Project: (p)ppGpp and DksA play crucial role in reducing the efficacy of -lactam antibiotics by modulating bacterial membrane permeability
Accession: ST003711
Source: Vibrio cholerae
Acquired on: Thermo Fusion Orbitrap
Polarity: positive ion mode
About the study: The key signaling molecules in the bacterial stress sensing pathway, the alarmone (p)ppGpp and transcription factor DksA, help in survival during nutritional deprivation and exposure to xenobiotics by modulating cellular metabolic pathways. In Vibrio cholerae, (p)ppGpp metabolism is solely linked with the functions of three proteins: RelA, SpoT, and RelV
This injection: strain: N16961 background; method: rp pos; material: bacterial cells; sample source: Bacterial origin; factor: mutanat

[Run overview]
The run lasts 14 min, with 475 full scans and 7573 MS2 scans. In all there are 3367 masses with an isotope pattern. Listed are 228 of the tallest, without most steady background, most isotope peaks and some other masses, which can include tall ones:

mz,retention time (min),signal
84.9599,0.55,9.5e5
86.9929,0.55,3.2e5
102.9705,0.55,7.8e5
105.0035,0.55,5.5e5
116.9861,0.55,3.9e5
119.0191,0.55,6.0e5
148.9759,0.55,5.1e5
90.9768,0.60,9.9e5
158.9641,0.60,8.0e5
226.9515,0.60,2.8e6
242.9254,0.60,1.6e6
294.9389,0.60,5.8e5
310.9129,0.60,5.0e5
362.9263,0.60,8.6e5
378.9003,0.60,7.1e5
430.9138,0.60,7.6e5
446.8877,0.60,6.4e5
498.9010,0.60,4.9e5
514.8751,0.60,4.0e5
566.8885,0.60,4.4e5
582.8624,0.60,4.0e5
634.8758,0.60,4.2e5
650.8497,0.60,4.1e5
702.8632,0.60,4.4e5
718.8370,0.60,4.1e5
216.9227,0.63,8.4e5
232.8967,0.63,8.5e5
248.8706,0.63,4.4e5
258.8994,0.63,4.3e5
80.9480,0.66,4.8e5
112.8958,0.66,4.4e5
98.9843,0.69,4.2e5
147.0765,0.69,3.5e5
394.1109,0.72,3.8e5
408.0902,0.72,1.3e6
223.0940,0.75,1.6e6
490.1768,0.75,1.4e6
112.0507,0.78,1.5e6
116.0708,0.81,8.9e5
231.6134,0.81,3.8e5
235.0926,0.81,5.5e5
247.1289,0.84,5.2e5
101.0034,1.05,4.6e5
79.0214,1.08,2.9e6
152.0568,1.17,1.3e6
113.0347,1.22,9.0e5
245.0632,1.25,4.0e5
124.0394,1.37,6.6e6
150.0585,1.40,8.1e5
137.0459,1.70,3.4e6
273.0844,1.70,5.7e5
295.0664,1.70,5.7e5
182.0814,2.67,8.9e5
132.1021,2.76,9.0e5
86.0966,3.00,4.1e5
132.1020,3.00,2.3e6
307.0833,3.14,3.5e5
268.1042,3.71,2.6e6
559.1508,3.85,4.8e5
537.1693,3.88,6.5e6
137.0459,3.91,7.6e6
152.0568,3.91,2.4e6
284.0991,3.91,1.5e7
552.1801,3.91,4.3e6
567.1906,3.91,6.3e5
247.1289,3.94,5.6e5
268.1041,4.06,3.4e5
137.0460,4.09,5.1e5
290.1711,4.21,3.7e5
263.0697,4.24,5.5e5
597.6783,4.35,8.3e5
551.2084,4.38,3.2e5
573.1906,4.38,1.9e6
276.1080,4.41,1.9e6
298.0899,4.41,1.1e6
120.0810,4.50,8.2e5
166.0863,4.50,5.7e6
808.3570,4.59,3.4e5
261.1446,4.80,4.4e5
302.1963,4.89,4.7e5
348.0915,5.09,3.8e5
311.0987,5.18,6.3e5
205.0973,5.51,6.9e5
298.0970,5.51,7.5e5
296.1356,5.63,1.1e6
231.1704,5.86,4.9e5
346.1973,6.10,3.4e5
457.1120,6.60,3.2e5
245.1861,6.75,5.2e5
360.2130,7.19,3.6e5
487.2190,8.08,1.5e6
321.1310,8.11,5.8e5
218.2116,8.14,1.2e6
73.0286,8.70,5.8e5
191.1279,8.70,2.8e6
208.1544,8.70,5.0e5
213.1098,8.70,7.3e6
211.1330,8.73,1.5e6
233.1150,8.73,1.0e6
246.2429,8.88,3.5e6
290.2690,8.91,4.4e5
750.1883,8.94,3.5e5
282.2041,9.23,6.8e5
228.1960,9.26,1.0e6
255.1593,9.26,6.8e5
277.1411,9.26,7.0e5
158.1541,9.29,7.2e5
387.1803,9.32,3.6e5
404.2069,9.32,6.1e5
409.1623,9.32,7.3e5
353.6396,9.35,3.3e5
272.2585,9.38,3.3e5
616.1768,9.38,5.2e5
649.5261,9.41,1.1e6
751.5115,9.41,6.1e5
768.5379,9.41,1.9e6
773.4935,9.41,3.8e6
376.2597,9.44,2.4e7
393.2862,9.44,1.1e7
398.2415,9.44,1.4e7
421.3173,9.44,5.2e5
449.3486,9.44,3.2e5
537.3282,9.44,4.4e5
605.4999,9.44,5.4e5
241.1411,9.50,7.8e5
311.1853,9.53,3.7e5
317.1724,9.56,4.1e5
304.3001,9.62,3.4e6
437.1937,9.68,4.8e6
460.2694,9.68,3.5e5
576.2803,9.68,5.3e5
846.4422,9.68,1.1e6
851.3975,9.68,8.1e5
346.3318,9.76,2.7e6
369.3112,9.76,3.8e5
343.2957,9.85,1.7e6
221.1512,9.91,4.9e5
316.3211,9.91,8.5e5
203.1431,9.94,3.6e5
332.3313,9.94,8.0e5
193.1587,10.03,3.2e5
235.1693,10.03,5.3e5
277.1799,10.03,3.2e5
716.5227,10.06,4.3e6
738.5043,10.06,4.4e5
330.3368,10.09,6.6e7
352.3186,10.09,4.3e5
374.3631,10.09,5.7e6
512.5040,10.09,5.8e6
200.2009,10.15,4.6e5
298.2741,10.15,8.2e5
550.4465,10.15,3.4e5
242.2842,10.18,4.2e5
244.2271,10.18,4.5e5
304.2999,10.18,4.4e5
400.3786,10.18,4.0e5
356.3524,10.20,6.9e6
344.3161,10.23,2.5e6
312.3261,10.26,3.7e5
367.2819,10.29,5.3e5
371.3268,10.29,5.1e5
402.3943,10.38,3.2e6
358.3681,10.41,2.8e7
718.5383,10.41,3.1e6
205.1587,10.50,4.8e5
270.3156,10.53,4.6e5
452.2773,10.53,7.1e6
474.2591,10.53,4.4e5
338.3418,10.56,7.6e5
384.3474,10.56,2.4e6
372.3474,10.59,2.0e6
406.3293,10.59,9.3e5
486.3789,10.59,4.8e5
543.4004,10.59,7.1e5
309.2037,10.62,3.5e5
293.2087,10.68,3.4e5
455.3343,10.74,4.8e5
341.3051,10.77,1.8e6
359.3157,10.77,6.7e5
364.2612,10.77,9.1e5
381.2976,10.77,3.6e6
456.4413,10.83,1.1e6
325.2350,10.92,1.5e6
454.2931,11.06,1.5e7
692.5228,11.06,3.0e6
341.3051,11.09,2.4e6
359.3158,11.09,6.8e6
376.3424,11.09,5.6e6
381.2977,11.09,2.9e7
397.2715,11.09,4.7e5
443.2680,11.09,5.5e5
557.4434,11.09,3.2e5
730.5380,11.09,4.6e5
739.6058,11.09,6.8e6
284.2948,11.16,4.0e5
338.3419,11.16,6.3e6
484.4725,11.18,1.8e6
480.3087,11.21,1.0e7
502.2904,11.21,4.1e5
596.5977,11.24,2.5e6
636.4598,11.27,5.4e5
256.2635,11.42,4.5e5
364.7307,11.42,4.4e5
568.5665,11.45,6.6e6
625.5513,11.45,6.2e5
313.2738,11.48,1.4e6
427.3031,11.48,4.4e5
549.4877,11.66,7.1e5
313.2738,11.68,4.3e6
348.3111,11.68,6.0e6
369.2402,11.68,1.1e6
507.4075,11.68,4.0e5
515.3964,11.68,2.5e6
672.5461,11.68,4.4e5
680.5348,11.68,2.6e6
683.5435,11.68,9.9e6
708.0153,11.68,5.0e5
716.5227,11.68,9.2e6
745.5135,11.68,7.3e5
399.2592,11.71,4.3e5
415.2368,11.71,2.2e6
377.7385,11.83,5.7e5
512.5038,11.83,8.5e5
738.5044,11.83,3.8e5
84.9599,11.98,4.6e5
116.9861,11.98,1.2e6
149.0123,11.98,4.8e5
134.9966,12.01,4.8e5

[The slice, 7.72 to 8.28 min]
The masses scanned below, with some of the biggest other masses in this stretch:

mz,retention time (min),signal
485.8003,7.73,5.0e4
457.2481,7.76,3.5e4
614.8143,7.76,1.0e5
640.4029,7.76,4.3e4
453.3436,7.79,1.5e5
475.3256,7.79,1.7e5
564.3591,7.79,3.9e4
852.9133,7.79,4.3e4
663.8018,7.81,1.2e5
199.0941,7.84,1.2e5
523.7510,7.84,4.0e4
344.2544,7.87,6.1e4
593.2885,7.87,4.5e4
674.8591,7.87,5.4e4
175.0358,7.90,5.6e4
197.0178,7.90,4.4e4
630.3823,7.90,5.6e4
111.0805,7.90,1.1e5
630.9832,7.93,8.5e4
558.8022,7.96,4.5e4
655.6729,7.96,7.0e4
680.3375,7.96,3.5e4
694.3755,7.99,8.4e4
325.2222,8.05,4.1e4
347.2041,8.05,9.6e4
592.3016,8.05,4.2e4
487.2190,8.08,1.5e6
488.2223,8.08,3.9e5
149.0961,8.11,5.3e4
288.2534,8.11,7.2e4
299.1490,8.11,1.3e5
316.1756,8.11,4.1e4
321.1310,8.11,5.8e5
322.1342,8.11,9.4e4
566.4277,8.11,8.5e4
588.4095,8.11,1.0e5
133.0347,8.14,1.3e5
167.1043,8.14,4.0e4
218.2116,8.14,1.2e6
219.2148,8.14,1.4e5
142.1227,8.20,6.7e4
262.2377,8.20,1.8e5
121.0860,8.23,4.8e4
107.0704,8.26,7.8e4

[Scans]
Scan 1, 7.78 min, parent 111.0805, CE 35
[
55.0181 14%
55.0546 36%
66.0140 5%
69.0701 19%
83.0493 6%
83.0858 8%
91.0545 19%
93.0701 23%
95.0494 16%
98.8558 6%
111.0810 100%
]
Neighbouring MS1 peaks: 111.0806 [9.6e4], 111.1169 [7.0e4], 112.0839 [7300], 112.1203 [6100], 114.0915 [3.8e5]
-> The ion is C7H11O+. May be an in-source fragment. Confidence 1.00.
Annotated peaks: m/z 111.0810 C7H11O+ (precursor); m/z 95.0494 C6H7O+; m/z 93.0701 C7H9+; m/z 83.0858 C6H11+; m/z 83.0493 C5H7O+; m/z 69.0701 C5H9+; m/z 55.0546 C4H7+; m/z 55.0181 C3H3O+

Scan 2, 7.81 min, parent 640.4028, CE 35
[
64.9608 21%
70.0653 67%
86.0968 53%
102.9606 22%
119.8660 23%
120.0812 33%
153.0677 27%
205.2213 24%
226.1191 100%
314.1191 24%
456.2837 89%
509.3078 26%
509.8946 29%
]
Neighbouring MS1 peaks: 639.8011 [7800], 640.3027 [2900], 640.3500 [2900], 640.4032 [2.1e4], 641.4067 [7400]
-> Ion formula probably C30H54N7O8+. This spectrum alone may not be enough to confirm it. Confidence 0.84.
Annotated peaks: m/z 456.2837 C21H38N5O6+; m/z 314.1191 C21H16NO2+; m/z 226.1191 C10H16N3O3+; m/z 120.0812 C8H10N+; m/z 86.0968 C5H12N+; m/z 70.0653 C4H8N+

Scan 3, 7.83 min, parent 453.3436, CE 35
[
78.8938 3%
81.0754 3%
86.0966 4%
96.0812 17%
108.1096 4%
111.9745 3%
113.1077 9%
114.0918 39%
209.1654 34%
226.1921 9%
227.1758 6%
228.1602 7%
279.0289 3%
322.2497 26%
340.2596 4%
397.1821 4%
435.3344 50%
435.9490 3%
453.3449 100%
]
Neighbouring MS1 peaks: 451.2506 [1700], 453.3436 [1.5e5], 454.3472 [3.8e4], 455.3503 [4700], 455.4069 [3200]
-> The ion is C24H45N4O4+. Confidence 0.99.
Annotated peaks: m/z 453.3449 C24H45N4O4+ (precursor); m/z 435.3344 C24H43N4O3+; m/z 322.2497 C18H32N3O2+; m/z 228.1602 C12H22NO3+; m/z 227.1758 C12H23N2O2+; m/z 226.1921 C12H24N3O+; m/z 209.1654 C12H21N2O+; m/z 114.0918 C6H12NO+; m/z 113.1077 C6H13N2+; m/z 96.0812 C6H10N+; m/z 86.0966 C5H12N+

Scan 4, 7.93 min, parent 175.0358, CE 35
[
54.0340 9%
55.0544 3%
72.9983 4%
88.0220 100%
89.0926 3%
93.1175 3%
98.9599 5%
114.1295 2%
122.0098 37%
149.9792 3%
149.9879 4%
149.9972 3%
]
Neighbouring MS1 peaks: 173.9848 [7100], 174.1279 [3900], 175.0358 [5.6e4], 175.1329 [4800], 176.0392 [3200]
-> The ion is C6H11N2S2+. Confidence 1.00.
Annotated peaks: m/z 122.0098 C3H8NS2+; m/z 88.0220 C3H6NS+; m/z 54.0340 C3H4N+

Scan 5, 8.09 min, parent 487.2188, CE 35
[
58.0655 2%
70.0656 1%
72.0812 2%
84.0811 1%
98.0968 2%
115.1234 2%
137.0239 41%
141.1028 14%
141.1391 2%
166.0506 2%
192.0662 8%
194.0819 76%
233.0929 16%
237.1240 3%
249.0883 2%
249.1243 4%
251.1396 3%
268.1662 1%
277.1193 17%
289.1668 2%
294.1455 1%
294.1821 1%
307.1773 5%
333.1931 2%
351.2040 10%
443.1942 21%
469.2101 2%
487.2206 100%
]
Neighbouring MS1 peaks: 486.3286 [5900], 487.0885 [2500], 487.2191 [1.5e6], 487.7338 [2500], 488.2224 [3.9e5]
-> Likely formula C24H30N4O7 ([M+H]+, ion C24H31N4O7+). Confidence 0.96. Class: Benzene and substituted derivatives.
Annotated peaks: m/z 487.2206 C24H31N4O7+ (precursor); m/z 443.1942 C22H27N4O6+; m/z 351.2040 C17H27N4O4+; m/z 277.1193 C14H17N2O4+; m/z 249.1243 C13H17N2O3+; m/z 237.1240 C12H17N2O3+; m/z 233.0929 C12H13N2O3+; m/z 194.0819 C10H12NO3+; m/z 192.0662 C10H10NO3+; m/z 141.1028 C7H13N2O+; m/z 137.0239 C7H5O3+
Ranked candidates: 0.19 CC1OC(c2cccc(O)c2O)=NC1C(=O)NCCCNCCCNC(=O)c1cccc(O)c1O as [M+H]+ (in silico); 0.06 CC(O)C(NC(=O)c1cccc(O)c1O)C(=O)NCCCNCCCNC(=O)c1cccc(O)c1O as [M+H-H2O]+; 0.75 not listed

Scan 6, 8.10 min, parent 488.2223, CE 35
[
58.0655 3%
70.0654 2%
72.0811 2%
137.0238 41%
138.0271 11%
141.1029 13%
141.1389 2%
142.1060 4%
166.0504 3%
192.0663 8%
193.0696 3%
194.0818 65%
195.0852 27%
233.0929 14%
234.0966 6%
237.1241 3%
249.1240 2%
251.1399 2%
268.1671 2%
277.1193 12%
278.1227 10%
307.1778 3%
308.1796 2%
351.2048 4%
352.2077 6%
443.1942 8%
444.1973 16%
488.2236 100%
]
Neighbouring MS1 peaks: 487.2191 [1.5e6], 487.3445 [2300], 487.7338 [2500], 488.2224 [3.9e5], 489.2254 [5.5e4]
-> Likely formula C24H30N4O7 ([M+H]+, ion C24H31N4O7+). Confidence 0.90. Class: Benzene and substituted derivatives. What was isolated is the M+1 isotope of that ion.

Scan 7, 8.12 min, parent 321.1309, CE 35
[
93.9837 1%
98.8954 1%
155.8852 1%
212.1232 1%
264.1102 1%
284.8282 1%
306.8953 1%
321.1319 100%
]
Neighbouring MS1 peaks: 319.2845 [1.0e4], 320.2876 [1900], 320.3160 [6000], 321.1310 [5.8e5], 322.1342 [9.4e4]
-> The ion is C15H22NaO6+. This ion alone may not settle the call.

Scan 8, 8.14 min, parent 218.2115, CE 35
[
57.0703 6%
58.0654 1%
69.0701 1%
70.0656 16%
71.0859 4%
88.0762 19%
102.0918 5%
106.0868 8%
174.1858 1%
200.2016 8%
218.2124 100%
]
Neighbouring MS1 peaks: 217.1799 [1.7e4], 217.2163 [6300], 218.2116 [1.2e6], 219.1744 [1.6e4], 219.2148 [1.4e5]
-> Tentatively 2-[2-hydroxyethyl(octyl)amino]ethanol, CCCCCCCCN(CCO)CCO (C12H27NO2, [M+H]+). Confidence 0.60. Class: Organonitrogen compounds.
Annotated peaks: m/z 218.2124 C12H28NO2+ (precursor); m/z 200.2016 C12H26NO+; m/z 174.1858 C10H24NO+; m/z 106.0868 C4H12NO2+; m/z 102.0918 C5H12NO+; m/z 88.0762 C4H10NO+; m/z 71.0859 C5H11+; m/z 70.0656 C4H8N+; m/z 57.0703 C4H9+
Ranked candidates: 0.60 2-[2-hydroxyethyl(octyl)amino]ethanol, CCCCCCCCN(CCO)CCO as [M+H]+; 0.07 Dodecanoic acid, CCCCCCCCCCCC(=O)O as [M+NH4]+; 0.33 not listed

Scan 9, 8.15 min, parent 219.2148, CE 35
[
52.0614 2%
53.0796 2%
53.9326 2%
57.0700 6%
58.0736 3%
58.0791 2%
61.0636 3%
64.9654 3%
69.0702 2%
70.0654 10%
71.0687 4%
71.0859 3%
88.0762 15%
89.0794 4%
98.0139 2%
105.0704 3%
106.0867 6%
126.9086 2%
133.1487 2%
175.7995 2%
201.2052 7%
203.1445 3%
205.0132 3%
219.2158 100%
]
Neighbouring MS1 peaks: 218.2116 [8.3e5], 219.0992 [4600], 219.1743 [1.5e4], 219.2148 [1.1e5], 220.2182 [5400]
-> The ion is C12H28NO2+. What was isolated is the M+1 isotope of that ion.

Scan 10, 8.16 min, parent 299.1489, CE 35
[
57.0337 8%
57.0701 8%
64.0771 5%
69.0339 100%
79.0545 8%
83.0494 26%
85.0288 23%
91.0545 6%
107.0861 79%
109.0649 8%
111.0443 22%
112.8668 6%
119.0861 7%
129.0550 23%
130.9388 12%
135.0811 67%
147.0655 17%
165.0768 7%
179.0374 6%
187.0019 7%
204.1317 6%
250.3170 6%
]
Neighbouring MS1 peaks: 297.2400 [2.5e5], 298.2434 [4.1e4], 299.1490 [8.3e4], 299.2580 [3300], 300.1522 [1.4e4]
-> Comes out with scan 7, and together they fit one molecule, C15H22O6, as [M+Na]+ there and [M+H]+ here. So this ion is probably C15H23O6+.
Annotated peaks: m/z 165.0768 C6H13O5+; m/z 147.0655 C6H11O4+; m/z 135.0811 C9H11O+; m/z 129.0550 C6H9O3+; m/z 119.0861 C9H11+; m/z 111.0443 C6H7O2+; m/z 109.0649 C7H9O+; m/z 107.0861 C8H11+; m/z 91.0545 C7H7+; m/z 85.0288 C4H5O2+; m/z 83.0494 C5H7O+; m/z 79.0545 C6H7+; m/z 69.0339 C4H5O+; m/z 57.0701 C4H9+; m/z 57.0337 C3H5O+
Ranked candidates for C15H22O6 [M+H]+: 0.14 Cc1ccc(C2OCC(O)C(C(O)C(O)CO)O2)cc1C; 0.11 Cc1ccc(C2OC(CO)C(O)C(C(O)CO)O2)cc1C; 0.05 Cc1ccc(C2OCC(O)C(C(O)C(O)CO)O2)c(C)c1; 0.70 not listed

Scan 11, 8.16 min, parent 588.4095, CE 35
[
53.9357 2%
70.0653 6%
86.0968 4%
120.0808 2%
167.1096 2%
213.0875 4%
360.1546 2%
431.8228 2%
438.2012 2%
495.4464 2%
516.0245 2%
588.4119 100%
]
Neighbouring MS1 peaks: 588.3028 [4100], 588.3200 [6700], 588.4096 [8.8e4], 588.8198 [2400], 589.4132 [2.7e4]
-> Tentatively O=C1CCCCCNC(=O)CCCCCNC(=O)CCCCCNC(=O)CCCCCNC(=O)CCCCCN1 (C30H55N5O5, [M+Na]+). This ion alone may not settle the call. Confidence 0.53.
Annotated peaks: m/z 588.4119 C30H55N5NaO5+ (precursor); m/z 360.1546 C16H23N3NaO5+; m/z 213.0875 C9H13N2O4+; m/z 120.0808 C8H10N+; m/z 86.0968 C5H12N+; m/z 70.0653 C4H8N+

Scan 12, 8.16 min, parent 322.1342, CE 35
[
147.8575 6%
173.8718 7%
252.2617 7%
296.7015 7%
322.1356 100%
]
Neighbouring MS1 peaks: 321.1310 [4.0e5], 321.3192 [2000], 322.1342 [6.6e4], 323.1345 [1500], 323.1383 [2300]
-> Ion formula probably C15H22NaO6+. What was isolated is the M+1 isotope of that ion.

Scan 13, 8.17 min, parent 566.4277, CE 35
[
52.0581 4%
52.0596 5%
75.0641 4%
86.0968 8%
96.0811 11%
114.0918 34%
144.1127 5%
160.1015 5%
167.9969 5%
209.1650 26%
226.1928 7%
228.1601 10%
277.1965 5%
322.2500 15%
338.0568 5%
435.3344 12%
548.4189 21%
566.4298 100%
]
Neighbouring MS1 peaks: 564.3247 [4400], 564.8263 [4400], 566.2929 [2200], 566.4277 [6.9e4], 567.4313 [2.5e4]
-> Comes out with scan 11, and together they fit one molecule, C30H55N5O5, as [M+Na]+ there and [M+H]+ here. Tentatively O=C1CCCCCNC(=O)CCCCCNC(=O)CCCCCNC(=O)CCCCCNC(=O)CCCCCN1 (C30H55N5O5, [M+H]+). Confidence 0.55.
Annotated peaks: m/z 566.4298 C30H56N5O5+ (precursor); m/z 548.4189 C30H54N5O4+; m/z 435.3344 C24H43N4O3+; m/z 322.2500 C18H32N3O2+; m/z 277.1965 C21H25+; m/z 228.1601 C12H22NO3+; m/z 226.1928 C12H24N3O+; m/z 209.1650 C12H21N2O+; m/z 114.0918 C6H12NO+; m/z 96.0811 C6H10N+; m/z 86.0968 C5H12N+
Ranked candidates for C30H55N5O5 [M+H]+: 0.55 O=C1CCCCCNC(=O)CCCCCNC(=O)CCCCCNC(=O)CCCCCNC(=O)CCCCCN1; 0.45 not listed

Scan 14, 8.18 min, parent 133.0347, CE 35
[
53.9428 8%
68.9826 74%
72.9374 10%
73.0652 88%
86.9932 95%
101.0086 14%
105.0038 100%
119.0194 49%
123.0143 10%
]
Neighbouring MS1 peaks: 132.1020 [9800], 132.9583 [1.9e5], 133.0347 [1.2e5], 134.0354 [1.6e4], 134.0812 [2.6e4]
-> Reads as magnesium adduct ion (MgC3H9O4+). Confidence 0.97. The spectrum may be mixed.

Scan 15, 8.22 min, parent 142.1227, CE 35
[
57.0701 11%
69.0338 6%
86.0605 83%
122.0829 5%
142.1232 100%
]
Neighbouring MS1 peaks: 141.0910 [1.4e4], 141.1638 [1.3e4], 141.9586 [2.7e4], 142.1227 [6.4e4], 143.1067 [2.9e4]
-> Likely formula C8H15NO ([M+H]+, ion C8H16NO+). Confidence 0.82.
Annotated peaks: m/z 142.1232 C8H16NO+ (precursor); m/z 86.0605 C4H8NO+; m/z 69.0338 C4H5O+; m/z 57.0701 C4H9+
Ranked candidates for C8H15NO [M+H]+: 0.10 1-(2-methylpropyl)pyrrolidin-2-one, CC(C)CN1CCCC1=O; 0.09 1-butylpyrrolidin-2-one, CCCCN1CCCC1=O; 0.81 not listed

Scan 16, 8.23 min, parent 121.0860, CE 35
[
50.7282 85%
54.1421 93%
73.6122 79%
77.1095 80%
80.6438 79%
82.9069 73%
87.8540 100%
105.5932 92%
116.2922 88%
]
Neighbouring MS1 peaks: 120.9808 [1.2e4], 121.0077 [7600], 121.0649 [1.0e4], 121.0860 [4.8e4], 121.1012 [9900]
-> The ion is C5H13O3+. This ion alone may not settle the call. Much of the strong signal is not assigned to this ion. The spectrum may be mixed.

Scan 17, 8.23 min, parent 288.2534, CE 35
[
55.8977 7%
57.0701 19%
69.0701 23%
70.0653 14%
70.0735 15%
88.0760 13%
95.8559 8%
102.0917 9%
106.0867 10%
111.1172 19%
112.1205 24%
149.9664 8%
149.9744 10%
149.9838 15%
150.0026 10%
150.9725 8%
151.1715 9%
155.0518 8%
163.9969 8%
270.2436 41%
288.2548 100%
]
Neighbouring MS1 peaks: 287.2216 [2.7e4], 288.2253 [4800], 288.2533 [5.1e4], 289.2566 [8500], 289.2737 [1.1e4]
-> The ion is C16H34NO3+. A better scan would help confirm this. Confidence 0.91.
Annotated peaks: m/z 288.2548 C16H34NO3+ (precursor); m/z 270.2436 C16H32NO2+; m/z 111.1172 C8H15+; m/z 106.0867 C4H12NO2+; m/z 102.0917 C5H12NO+; m/z 88.0760 C4H10NO+; m/z 70.0653 C4H8N+; m/z 69.0701 C5H9+; m/z 57.0701 C4H9+

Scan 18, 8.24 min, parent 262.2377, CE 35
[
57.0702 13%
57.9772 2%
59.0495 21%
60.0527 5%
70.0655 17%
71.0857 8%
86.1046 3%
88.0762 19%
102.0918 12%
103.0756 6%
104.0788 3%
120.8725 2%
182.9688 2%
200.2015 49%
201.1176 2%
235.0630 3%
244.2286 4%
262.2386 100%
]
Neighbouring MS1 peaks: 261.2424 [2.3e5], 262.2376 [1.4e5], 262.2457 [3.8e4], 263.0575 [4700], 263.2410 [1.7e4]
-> The ion is C14H32NO3+. Confidence 0.99.
Annotated peaks: m/z 262.2386 C14H32NO3+ (precursor); m/z 244.2286 C14H30NO2+; m/z 200.2015 C12H26NO+; m/z 103.0756 C5H11O2+; m/z 102.0918 C5H12NO+; m/z 88.0762 C4H10NO+; m/z 71.0857 C5H11+; m/z 70.0655 C4H8N+; m/z 59.0495 C3H7O+; m/z 57.0702 C4H9+

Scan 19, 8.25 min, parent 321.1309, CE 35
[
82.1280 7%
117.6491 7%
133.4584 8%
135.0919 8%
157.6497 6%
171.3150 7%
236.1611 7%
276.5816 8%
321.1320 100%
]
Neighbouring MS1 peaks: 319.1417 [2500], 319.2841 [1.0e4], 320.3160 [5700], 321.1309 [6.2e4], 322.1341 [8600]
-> Comes out with scan 10, and together they fit one molecule, C15H22O6, as [M+H]+ there and [M+Na]+ here. That would make the ion C15H22NaO6+.

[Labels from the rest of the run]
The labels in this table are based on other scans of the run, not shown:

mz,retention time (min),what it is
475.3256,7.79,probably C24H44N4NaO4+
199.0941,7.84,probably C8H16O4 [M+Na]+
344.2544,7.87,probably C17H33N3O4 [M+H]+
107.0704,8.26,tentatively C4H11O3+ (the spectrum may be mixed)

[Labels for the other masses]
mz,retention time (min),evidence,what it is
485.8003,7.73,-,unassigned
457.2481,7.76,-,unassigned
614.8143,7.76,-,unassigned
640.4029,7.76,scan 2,tentatively C30H54N7O8+
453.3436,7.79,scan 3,C24H45N4O4+
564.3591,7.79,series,"likely an ethoxylated polymer, in a series with steps of C2H4O"
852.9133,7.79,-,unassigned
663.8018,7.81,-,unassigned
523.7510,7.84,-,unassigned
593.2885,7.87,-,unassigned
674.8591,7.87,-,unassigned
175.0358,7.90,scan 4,C6H11N2S2+
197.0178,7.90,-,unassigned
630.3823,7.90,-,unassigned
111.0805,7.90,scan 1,C7H11O+
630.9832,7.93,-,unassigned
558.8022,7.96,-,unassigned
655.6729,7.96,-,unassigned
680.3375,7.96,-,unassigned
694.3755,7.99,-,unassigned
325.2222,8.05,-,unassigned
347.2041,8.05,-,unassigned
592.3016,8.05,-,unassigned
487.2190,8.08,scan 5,probably C24H30N4O7 [M+H]+
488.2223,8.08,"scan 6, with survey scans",probably an isotope peak of 487.2190
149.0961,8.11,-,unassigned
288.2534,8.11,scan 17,probably C16H34NO3+
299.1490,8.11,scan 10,probably C15H22O6 [M+H]+
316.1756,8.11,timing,probably [M+NH4]+ of the molecule that gives 299.1490 (C15H22O6)
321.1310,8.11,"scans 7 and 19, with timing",probably [M+Na]+ of the molecule that gives 299.1490 (C15H22O6)
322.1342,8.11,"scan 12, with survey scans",probably an isotope peak of 321.1310
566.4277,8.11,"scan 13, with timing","probably [M+H]+ of the molecule that gives 588.4095 (C30H55N5O5), usually a lab contaminant"
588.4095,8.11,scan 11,"tentatively O=C1CCCCCNC(=O)CCCCCNC(=O)CCCCCNC(=O)CCCCCNC(=O)CCCCCN1, C30H55N5O5 [M+Na]+, usually a lab contaminant"
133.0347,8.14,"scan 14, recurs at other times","probably a magnesium adduct ion (perhaps background, or a peak's tail)"
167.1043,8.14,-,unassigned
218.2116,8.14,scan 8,"tentatively 2-[2-hydroxyethyl(octyl)amino]ethanol, C12H27NO2 [M+H]+, usually a lab contaminant"
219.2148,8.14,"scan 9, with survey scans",probably an isotope peak of 218.2116
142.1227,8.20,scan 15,probably C8H15NO [M+H]+
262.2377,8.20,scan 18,C14H32NO3+
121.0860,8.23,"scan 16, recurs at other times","probably C5H13O3+ (the spectrum may be mixed) (perhaps background, or a peak's tail)"

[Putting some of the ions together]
- At 8.11 min, 2 masses probably come from one molecule, tentatively O=C1CCCCCNC(=O)CCCCCNC(=O)CCCCCNC(=O)CCCCCNC(=O)CCCCCN1 (C30H55N5O5), usually a lab contaminant: 588.4095 [M+Na]+ and 566.4277 [M+H]+.
- At 8.11 min, 3 masses probably come from one molecule, C15H22O6: 299.1490 [M+H]+, 321.1310 [M+Na]+ and 316.1756 [M+NH4]+.